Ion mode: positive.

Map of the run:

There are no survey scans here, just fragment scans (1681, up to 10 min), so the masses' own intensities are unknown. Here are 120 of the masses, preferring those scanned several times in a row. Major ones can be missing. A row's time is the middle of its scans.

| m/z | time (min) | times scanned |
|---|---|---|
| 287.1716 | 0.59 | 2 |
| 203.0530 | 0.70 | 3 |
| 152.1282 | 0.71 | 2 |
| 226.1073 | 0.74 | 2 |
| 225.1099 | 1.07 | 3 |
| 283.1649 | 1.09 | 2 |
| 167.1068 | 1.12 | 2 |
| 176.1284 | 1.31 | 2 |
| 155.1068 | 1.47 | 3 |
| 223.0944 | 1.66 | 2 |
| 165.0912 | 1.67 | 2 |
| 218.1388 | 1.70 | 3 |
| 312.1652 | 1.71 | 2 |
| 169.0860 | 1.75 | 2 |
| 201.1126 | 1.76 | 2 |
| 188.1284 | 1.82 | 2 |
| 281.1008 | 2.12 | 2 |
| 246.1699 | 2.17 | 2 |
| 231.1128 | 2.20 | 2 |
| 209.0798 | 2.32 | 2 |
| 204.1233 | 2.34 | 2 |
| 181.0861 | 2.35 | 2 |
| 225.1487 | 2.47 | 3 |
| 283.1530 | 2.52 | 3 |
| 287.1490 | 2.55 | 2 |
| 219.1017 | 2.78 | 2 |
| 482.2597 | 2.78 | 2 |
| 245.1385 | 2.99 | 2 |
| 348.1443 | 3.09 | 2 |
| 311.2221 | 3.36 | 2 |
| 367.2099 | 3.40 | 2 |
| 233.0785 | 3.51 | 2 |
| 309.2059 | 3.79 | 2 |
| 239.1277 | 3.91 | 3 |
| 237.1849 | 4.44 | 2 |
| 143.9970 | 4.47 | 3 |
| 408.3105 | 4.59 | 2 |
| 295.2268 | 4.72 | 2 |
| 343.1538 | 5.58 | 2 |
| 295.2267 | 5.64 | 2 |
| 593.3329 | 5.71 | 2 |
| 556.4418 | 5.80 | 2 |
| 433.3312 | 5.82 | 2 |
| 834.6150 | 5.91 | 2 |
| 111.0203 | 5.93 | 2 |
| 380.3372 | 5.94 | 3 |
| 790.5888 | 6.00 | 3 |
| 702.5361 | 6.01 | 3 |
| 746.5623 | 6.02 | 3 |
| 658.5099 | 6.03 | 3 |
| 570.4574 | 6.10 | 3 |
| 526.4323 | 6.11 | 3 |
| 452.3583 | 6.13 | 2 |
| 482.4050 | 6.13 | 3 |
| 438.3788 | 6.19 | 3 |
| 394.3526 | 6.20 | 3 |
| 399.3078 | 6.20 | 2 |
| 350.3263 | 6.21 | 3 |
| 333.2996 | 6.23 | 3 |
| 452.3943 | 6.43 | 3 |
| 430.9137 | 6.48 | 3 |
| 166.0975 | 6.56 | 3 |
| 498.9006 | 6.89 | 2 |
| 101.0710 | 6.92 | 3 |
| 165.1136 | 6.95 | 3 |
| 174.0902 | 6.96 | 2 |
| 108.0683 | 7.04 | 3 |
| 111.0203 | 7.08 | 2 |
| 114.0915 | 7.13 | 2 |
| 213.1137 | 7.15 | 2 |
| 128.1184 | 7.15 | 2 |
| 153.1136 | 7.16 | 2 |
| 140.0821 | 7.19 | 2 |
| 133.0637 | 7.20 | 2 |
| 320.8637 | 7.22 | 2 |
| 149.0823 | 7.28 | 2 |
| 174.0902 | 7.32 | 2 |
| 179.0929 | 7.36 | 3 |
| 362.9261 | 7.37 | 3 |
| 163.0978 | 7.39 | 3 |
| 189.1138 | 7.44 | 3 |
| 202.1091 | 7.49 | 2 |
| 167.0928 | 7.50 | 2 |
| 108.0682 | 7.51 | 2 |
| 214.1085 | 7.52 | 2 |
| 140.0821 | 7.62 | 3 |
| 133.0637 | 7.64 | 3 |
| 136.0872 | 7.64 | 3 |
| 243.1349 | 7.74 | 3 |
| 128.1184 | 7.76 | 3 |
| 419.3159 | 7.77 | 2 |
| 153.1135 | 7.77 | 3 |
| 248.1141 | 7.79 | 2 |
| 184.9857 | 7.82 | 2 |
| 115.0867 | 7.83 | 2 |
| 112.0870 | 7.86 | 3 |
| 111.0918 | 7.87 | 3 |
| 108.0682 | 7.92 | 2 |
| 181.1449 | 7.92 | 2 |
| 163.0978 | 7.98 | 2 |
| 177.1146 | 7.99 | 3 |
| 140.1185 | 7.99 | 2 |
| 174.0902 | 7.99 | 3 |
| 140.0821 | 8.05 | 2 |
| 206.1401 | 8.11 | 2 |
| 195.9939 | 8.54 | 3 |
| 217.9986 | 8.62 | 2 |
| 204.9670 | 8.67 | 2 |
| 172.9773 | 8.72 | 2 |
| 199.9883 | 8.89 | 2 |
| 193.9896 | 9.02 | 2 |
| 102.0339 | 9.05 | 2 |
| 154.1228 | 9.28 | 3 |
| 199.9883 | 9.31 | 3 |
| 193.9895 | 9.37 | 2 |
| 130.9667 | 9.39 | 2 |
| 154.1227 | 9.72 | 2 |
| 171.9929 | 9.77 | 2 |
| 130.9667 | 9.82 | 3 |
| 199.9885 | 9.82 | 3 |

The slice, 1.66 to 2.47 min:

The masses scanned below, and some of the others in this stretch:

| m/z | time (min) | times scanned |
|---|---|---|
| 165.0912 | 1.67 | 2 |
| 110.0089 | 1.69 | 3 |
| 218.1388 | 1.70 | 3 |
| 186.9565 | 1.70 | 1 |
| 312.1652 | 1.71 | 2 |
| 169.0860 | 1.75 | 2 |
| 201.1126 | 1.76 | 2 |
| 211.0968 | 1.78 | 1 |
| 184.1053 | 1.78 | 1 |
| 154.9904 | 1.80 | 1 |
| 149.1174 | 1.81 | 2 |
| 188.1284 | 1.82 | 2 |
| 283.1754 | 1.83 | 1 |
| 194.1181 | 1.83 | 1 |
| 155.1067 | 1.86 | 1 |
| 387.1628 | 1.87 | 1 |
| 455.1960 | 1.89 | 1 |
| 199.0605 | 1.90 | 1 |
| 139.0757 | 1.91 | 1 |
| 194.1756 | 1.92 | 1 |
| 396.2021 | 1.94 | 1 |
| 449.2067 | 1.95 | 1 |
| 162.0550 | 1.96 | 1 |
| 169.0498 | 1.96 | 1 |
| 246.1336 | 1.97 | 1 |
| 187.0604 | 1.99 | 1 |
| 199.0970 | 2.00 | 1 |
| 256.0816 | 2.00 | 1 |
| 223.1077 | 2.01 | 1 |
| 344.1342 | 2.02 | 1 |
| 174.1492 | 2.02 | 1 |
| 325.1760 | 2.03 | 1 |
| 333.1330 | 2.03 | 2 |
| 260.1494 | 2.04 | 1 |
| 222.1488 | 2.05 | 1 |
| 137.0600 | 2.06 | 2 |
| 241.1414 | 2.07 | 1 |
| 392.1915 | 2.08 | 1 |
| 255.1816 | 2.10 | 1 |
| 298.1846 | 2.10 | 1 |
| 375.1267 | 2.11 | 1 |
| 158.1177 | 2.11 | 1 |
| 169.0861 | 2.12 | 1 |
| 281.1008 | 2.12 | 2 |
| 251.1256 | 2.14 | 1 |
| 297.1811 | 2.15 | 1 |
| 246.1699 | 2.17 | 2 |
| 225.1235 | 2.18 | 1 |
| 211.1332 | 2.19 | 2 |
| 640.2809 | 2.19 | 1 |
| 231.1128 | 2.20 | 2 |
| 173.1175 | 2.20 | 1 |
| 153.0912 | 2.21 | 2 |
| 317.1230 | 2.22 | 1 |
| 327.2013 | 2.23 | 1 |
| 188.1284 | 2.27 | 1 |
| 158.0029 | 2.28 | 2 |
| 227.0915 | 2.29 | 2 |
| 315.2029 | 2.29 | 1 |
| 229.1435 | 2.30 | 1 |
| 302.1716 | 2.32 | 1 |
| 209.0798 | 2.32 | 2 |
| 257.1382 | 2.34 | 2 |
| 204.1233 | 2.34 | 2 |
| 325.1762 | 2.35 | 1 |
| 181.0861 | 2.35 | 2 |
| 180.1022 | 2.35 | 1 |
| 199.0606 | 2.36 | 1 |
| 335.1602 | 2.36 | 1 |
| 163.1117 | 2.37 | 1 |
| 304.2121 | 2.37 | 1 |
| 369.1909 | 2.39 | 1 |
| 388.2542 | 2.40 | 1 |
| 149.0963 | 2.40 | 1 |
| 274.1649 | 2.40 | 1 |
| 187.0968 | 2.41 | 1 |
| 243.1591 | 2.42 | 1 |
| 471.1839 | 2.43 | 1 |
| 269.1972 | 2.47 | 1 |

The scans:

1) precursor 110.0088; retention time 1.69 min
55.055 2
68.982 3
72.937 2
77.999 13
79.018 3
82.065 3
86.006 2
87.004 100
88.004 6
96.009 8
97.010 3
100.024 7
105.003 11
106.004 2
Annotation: Probably not a sample metabolite as such: magnesium adduct ion, MgC3H4NO2+.

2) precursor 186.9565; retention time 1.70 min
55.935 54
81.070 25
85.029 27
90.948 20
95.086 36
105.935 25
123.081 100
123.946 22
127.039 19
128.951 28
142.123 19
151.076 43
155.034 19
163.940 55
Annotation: Probably not a sample metabolite as such: iron adduct ion, FeC4H5NO4+.

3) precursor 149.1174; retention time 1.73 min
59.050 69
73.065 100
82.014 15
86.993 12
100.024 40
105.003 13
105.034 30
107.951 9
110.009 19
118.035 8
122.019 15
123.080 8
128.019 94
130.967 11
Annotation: C7H17O3+; most likely C7H16O3 as [M+H]+. No structure assigned. Much of the strong signal is not assigned to this ion.

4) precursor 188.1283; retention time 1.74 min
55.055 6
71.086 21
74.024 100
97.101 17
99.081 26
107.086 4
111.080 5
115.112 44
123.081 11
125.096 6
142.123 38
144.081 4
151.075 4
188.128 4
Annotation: Likely 2-amino-4-oxononanoic acid, CCCCCC(=O)CC(N)C(=O)O (C9H17NO3, [M+H]+). Likely class: Carboxylic acids and derivatives.
Structure candidates for C9H17NO3 [M+H]+, most likely first: 2-amino-4-oxononanoic acid, CCCCCC(=O)CC(N)C(=O)O (70%) | not listed (30%)
Peak formulas, by exact mass: m/z 55.055 C4H7+ | m/z 71.086 C5H11+ (piece *CCCCC) | m/z 74.024 C2H4NO2+ | m/z 97.101 C7H13+ | m/z 99.081 C6H11O+ (piece *C(=O)CCCCC) | m/z 111.080 C7H11O+ | m/z 115.112 C7H15O+ (piece *CC(=O)CCCCC) | m/z 123.081 C8H11O+ | m/z 125.096 C8H13O+ | m/z 142.123 C8H16NO+ | m/z 188.128 precursor

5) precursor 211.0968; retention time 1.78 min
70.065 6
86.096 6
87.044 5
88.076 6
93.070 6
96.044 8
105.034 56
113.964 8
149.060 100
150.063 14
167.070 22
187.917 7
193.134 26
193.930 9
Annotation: C11H15O4+; most likely C11H14O4 as [M+H]+. No structure assigned.
Structure candidates for C11H14O4 [M+H]+, most likely first: 2-(2-Hydroxyethoxy)ethyl benzoate, O=C(OCCOCCO)c1ccccc1 (42%) | not listed (58%)
Peak formulas, by exact mass: m/z 87.044 C4H7O2+ | m/z 93.070 C7H9+ | m/z 105.034 C7H5O+ | m/z 149.060 C9H9O2+ | m/z 167.070 C9H11O3+

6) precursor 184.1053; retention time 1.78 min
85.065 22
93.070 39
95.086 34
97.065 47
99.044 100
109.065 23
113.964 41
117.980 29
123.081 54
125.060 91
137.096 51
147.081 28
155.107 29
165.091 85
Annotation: C10H15O3+; most likely C10H14O3 as [M+H]+. No structure assigned. The selected precursor is its M+1 isotope peak.

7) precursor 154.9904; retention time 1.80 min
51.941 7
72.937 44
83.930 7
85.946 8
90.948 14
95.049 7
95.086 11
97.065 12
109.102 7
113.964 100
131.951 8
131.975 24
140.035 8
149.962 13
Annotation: Reads as inorganic or metal-containing ion.

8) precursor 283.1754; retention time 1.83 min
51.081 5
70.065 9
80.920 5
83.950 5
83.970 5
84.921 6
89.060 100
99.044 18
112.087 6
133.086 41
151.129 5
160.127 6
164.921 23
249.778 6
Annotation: Likely Hexaethylene glycol, OCCOCCOCCOCCOCCOCCO (C12H26O7, [M+H]+). Likely class: Organooxygen compounds. This scan alone may not settle the call.
Structure candidates for C12H26O7 [M+H]+, most likely first: Hexaethylene glycol, OCCOCCOCCOCCOCCOCCO (83%) | not listed (17%)
Peak formulas, by exact mass: m/z 89.060 C4H9O2+ (piece *CCOCCO) | m/z 99.044 C5H7O2+ | m/z 133.086 C6H13O3+ (piece *CCOCCOCCO)

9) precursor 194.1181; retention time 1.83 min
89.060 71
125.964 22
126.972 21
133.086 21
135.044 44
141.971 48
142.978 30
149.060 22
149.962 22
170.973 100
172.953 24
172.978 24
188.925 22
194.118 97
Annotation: Ion formula probably C11H16NO2+. This scan alone may not settle the call. Much of the strong signal is not assigned to this ion.

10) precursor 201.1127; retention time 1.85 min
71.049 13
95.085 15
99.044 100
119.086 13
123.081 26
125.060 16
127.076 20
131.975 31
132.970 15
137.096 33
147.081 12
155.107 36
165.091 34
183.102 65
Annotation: C10H17O4+; most likely C10H16O4 as [M+H]+. No structure assigned.
Structure candidates for C10H16O4 [M+H]+, most likely first: 6,9-dioxo-decanoic acid, CC(=O)CCC(=O)CCCCC(=O)O (31%) | not listed (69%)
Peak formulas, by exact mass: m/z 71.049 C4H7O+ | m/z 95.085 C7H11+ | m/z 99.044 C5H7O2+ | m/z 119.086 C9H11+ | m/z 123.081 C8H11O+ | m/z 125.060 C7H9O2+ | m/z 127.076 C7H11O2+ | m/z 137.096 C9H13O+ | m/z 147.081 C10H11O+ | m/z 155.107 C9H15O2+ | m/z 165.091 C10H13O2+ | m/z 183.102 C10H15O3+

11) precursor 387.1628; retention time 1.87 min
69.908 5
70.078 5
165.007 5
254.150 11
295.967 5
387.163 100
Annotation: Ion formula probably C16H28NaO9+. This ion alone may not settle the call.

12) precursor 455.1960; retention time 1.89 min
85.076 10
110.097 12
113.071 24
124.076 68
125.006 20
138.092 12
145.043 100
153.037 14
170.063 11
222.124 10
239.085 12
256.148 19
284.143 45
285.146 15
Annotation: Candidate ion formulas, none certain: C20H31N4O6S+ 0.12. By mass alone: 138.092 C8H12NO+, 124.076 C7H10NO+, 113.071 C5H9N2O+, 110.097 C7H12N+, 85.076 C4H9N2+.

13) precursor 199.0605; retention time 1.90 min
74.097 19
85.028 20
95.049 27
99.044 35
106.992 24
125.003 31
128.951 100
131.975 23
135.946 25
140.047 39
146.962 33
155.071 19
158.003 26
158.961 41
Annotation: C9H11O5+; most likely C9H10O5 as [M+H]+. No structure assigned. Much of the strong signal is not assigned to this ion.

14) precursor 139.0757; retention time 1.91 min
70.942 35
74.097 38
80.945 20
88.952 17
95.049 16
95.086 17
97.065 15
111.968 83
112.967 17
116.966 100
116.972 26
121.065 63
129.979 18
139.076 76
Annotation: Ion formula probably C8H11O2+. This scan alone may not settle the call. Much of the strong signal is not assigned to this ion.

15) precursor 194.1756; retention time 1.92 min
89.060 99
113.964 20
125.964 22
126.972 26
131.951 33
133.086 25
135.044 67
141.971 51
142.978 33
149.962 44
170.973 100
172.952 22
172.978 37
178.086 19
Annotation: Not annotated.

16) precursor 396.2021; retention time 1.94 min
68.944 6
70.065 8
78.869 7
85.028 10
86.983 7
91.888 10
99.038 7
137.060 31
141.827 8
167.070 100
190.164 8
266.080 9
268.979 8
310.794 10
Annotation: Ion formula probably C20H30NO7+. This scan alone may not settle the call.
Peak formulas, by exact mass: m/z 85.028 C4H5O2+ | m/z 137.060 C8H9O2+ | m/z 167.070 C9H11O3+

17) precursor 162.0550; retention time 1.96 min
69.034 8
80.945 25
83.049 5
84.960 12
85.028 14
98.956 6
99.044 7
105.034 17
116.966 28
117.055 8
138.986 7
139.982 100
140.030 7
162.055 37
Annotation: Ion formula probably C9H8NO2+. May be an in-source fragment. Much of the strong signal is not assigned to this ion.

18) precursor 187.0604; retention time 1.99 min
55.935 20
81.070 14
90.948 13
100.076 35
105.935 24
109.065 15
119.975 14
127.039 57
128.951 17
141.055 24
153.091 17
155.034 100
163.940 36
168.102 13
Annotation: C8H11O5+; most likely C8H10O5 as [M+H]+. No structure assigned.

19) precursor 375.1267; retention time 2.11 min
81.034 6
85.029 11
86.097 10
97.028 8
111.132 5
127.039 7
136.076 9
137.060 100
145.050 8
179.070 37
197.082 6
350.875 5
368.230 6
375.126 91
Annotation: By mass alone: 145.050 C6H9O4+, 137.060 C8H9O2+, 136.076 C8H10NO+, 127.039 C6H7O3+, 97.028 C5H5O2+, 86.097 C5H12N+, 85.029 C4H5O2+, 81.034 C5H5O+.

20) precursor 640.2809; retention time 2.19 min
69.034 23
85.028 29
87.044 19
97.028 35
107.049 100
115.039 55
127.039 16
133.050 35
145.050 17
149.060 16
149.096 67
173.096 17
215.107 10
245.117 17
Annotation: Ion formula C27H46NO16+; adduct and structure open.
Peak formulas, by exact mass: m/z 69.034 C4H5O+ | m/z 85.028 C4H5O2+ | m/z 87.044 C4H7O2+ | m/z 97.028 C5H5O2+ | m/z 107.049 C7H7O+ | m/z 115.039 C5H7O3+ | m/z 127.039 C6H7O3+ | m/z 133.050 C5H9O4+ | m/z 145.050 C6H9O4+ | m/z 149.060 C9H9O2+ | m/z 149.096 C10H13O+ | m/z 173.096 C12H13O+ | m/z 215.107 C14H15O2+ | m/z 245.117 C15H17O3+

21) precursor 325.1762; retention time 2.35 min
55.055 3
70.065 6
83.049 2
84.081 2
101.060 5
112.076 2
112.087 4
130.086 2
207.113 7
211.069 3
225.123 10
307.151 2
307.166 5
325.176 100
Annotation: Ion formula probably C16H25N2O5+.
Peak formulas, by exact mass: m/z 55.055 C4H7+ | m/z 70.065 C4H8N+ | m/z 83.049 C5H7O+ | m/z 84.081 C5H10N+ | m/z 101.060 C5H9O2+ | m/z 112.076 C6H10NO+ | m/z 130.086 C6H12NO2+ | m/z 207.113 C11H15N2O2+ | m/z 225.123 C11H17N2O3+ | m/z 307.166 C16H23N2O4+ | m/z 325.176 precursor

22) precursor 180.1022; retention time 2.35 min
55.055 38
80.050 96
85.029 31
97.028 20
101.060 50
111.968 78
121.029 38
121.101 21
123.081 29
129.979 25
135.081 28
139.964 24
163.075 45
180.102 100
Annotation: Precursor loses NH3 to 163.075, CH3NO to 135.081, C3H9N to 121.029. By mass alone: 135.081 C9H11O+, 123.081 C8H11O+, 121.101 C9H13+, 101.060 C5H9O2+, 97.028 C5H5O2+, 85.029 C4H5O2+, 80.050 C5H6N+, 55.055 C4H7+.

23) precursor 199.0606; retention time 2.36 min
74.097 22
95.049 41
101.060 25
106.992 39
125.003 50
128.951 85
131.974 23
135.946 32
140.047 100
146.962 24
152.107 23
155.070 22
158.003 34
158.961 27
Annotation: [M+H]+ of C9H10O5; a weak lead is Syringic acid, COc1cc(C(=O)O)cc(OC)c1O or something close to it. Much of the strong signal is not assigned to this ion.

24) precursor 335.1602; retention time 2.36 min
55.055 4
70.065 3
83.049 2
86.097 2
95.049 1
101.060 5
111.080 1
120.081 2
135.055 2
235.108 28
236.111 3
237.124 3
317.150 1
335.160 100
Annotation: C17H23N2O5+; most likely C17H22N2O5 as [M+H]+. No structure assigned. This scan alone may not settle the call.
Peak formulas, by exact mass: m/z 55.055 C4H7+ | m/z 70.065 C4H8N+ | m/z 83.049 C5H7O+ | m/z 86.097 C5H12N+ | m/z 95.049 C6H7O+ | m/z 101.060 C5H9O2+ | m/z 111.080 C7H11O+ | m/z 120.081 C8H10N+ | m/z 135.055 C7H7N2O+ | m/z 235.108 C12H15N2O3+ | m/z 237.124 C12H17N2O3+ | m/z 317.150 C17H21N2O4+ | m/z 335.160 precursor

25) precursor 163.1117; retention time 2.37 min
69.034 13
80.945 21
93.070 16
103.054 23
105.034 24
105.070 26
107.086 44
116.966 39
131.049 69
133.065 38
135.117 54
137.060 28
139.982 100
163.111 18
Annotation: Ion formula C11H15O+; adduct and structure open.

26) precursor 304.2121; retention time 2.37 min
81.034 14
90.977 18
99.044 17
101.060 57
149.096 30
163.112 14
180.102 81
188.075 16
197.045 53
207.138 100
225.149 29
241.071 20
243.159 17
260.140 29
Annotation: C15H30NO5+; most likely C15H26O5 as [M+NH4]+. No structure assigned. This scan alone may not settle the call.
Peak formulas, by exact mass: m/z 81.034 C5H5O+ | m/z 99.044 C5H7O2+ | m/z 101.060 C5H9O2+ | m/z 149.096 C10H13O+ | m/z 163.112 C11H15O+ | m/z 207.138 C13H19O2+ | m/z 225.149 C13H21O3+ | m/z 243.159 C13H23O4+

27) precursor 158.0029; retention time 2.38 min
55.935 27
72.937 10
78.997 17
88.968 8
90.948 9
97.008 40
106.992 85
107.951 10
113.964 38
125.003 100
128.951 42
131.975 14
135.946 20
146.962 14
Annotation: Probably not a sample metabolite as such: iron adduct ion, FeC5H10O2+. This scan alone may not settle the call.

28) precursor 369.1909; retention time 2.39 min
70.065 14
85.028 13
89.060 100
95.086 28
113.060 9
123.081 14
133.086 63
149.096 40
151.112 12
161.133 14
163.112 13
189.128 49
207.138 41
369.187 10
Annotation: Precursor loses C6H10O5 to 207.138, C6H12O6 to 189.128. By mass alone: 163.112 C11H15O+, 161.133 C12H17+, 151.112 C10H15O+, 149.096 C10H13O+, 133.086 C6H13O3+, 123.081 C8H11O+, 113.060 C6H9O2+, 95.086 C7H11+, 89.060 C4H9O2+, 85.028 C4H5O2+, 70.065 C4H8N+. Often a marker: 133.086 (polyethylene glycol unit), 89.060 (polyethylene glycol unit); isomers are possible.

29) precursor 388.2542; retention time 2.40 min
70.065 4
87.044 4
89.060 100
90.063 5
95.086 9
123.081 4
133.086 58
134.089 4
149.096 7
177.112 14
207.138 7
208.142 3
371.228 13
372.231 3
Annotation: Likely Octaethylene glycol, OCCOCCOCCOCCOCCOCCOCCOCCO (C16H34O9, [M+NH4]+). Likely class: Organooxygen compounds.
Structure candidates for C16H34O9 [M+NH4]+, most likely first: Octaethylene glycol, OCCOCCOCCOCCOCCOCCOCCOCCO (87%) | not listed (13%)
Peak formulas, by exact mass: m/z 89.060 C4H9O2+ (piece *CCOCCO) | m/z 95.086 C7H11+ | m/z 123.081 C8H11O+ | m/z 133.086 C6H13O3+ (piece *CCOCCOCCO) | m/z 149.096 C10H13O+ | m/z 177.112 C8H17O4+ (piece *CCOCCOCCOCCO) | m/z 207.138 C13H19O2+ | m/z 371.228 C16H35O9+

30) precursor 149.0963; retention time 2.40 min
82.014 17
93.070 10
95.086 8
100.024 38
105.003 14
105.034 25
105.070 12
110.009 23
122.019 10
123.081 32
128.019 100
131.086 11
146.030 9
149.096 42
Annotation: Ion formula C10H13O+; adduct and structure open. Much of the strong signal is not assigned to this ion.

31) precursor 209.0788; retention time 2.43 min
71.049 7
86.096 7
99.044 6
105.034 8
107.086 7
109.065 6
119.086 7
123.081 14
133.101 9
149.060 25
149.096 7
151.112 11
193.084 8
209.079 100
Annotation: By mass alone: 123.081 C8H11O+, 109.065 C7H9O+, 107.086 C8H11+, 99.044 C5H7O2+, 71.049 C4H7O+.

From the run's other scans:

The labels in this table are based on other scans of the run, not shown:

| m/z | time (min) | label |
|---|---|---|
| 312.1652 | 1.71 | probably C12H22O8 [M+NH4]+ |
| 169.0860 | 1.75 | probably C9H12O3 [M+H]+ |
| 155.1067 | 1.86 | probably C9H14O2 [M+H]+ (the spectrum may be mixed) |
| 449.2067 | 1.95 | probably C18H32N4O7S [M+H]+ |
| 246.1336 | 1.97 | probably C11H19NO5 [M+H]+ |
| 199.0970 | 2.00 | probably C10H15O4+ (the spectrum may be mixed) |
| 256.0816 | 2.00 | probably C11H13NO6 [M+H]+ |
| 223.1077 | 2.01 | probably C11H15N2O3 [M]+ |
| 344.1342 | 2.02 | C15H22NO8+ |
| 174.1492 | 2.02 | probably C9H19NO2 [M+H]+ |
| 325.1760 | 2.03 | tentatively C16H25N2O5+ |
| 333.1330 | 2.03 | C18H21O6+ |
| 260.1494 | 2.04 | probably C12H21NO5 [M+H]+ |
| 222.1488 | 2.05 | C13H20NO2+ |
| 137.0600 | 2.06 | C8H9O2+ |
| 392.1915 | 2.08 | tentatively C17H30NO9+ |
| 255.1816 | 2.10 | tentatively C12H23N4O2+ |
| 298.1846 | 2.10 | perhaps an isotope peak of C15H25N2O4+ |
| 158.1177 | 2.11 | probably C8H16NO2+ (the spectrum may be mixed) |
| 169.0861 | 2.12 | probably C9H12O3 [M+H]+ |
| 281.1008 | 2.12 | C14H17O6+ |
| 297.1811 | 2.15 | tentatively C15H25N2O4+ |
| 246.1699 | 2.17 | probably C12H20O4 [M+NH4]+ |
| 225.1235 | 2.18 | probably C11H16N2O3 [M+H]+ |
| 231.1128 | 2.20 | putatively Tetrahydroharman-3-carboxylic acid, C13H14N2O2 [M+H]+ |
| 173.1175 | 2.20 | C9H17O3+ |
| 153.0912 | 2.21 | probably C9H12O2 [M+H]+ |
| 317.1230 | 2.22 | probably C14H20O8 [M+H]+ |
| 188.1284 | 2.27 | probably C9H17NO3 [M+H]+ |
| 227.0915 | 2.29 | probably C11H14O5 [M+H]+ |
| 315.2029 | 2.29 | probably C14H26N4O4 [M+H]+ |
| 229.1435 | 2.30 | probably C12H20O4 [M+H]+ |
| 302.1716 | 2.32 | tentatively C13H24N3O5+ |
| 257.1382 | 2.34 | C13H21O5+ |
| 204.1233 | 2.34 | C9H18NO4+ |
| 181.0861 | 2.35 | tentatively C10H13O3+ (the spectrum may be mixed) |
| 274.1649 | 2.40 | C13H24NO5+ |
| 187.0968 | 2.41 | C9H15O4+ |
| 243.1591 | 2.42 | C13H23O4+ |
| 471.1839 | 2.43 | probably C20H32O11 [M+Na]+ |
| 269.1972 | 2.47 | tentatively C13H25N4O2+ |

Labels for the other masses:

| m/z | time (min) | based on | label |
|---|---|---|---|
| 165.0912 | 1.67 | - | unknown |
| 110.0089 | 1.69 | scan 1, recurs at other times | probably a magnesium adduct ion (perhaps background, or a peak's tail) |
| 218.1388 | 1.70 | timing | probably [M+NH4]+ of the molecule that gives 201.1126 (C10H16O4) |
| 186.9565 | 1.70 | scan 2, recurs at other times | probably an iron adduct ion (perhaps background, or a peak's tail) |
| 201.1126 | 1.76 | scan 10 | probably C10H16O4 [M+H]+ |
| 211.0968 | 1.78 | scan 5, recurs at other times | probably C11H14O4 [M+H]+ (perhaps background, or a peak's tail) |
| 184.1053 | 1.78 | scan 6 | perhaps an isotope peak of C10H15O3+ |
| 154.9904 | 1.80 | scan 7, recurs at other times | probably an inorganic or metal-containing ion (perhaps background, or a peak's tail) |
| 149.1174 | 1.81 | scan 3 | probably C7H16O3 [M+H]+ (the spectrum may be mixed) |
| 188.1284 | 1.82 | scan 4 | likely 2-amino-4-oxononanoic acid, C9H17NO3 [M+H]+ |
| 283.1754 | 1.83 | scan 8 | likely Hexaethylene glycol, C12H26O7 [M+H]+, usually a lab contaminant |
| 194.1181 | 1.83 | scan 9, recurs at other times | tentatively C11H16NO2+ (the spectrum may be mixed) (perhaps background, or a peak's tail) |
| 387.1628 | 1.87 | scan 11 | tentatively C16H28NaO9+ |
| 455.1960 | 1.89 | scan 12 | unknown |
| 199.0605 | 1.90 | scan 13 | probably C9H10O5 [M+H]+ (the spectrum may be mixed) |
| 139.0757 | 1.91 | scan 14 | tentatively C8H11O2+ (the spectrum may be mixed) |
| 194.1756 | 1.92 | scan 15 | unknown |
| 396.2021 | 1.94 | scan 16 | tentatively C20H30NO7+ |
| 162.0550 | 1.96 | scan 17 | tentatively C9H8NO2+ (the spectrum may be mixed) |
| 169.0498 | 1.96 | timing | probably [M+H-H2O]+ of the molecule that gives 187.0604 (C8H10O5) |
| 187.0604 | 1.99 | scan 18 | probably C8H10O5 [M+H]+ |
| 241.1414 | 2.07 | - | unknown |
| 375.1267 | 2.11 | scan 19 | unknown |
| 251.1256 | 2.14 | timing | probably [M+Na]+ of the molecule that gives 246.1699 (C12H20O4) |
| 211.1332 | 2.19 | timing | probably [M+H-H2O]+ of the molecule that gives 246.1699 (C12H20O4) |
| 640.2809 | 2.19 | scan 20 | C27H46NO16+ |
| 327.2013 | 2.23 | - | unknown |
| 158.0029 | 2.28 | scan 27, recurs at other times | probably an iron adduct ion (perhaps background, or a peak's tail) |
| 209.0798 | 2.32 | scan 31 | unknown |
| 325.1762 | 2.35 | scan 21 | tentatively C16H25N2O5+ |
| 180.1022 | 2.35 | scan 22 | unknown |
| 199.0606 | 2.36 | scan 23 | tentatively Syringic acid or an isomer, C9H10O5 [M+H]+ (the spectrum may be mixed) |
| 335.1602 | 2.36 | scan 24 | probably C17H22N2O5 [M+H]+ |
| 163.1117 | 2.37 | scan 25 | probably C11H15O+ |
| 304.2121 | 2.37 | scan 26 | probably C15H26O5 [M+NH4]+ |
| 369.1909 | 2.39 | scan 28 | unknown |
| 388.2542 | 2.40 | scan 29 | likely Octaethylene glycol, C16H34O9 [M+NH4]+, usually a lab contaminant |
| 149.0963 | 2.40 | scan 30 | probably C10H13O+ (the spectrum may be mixed) |

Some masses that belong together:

- At 1.76 min, 2 masses probably come from one molecule, C10H16O4: 201.1126 [M+H]+ and 218.1388 [M+NH4]+.
- At 1.99 min, 2 masses probably come from one molecule, C8H10O5: 187.0604 [M+H]+ and 169.0498 [M+H-H2O]+.
- At 2.17 min, 3 masses probably come from one molecule, C12H20O4: 246.1699 [M+NH4]+, 251.1256 [M+Na]+ and 211.1332 [M+H-H2O]+.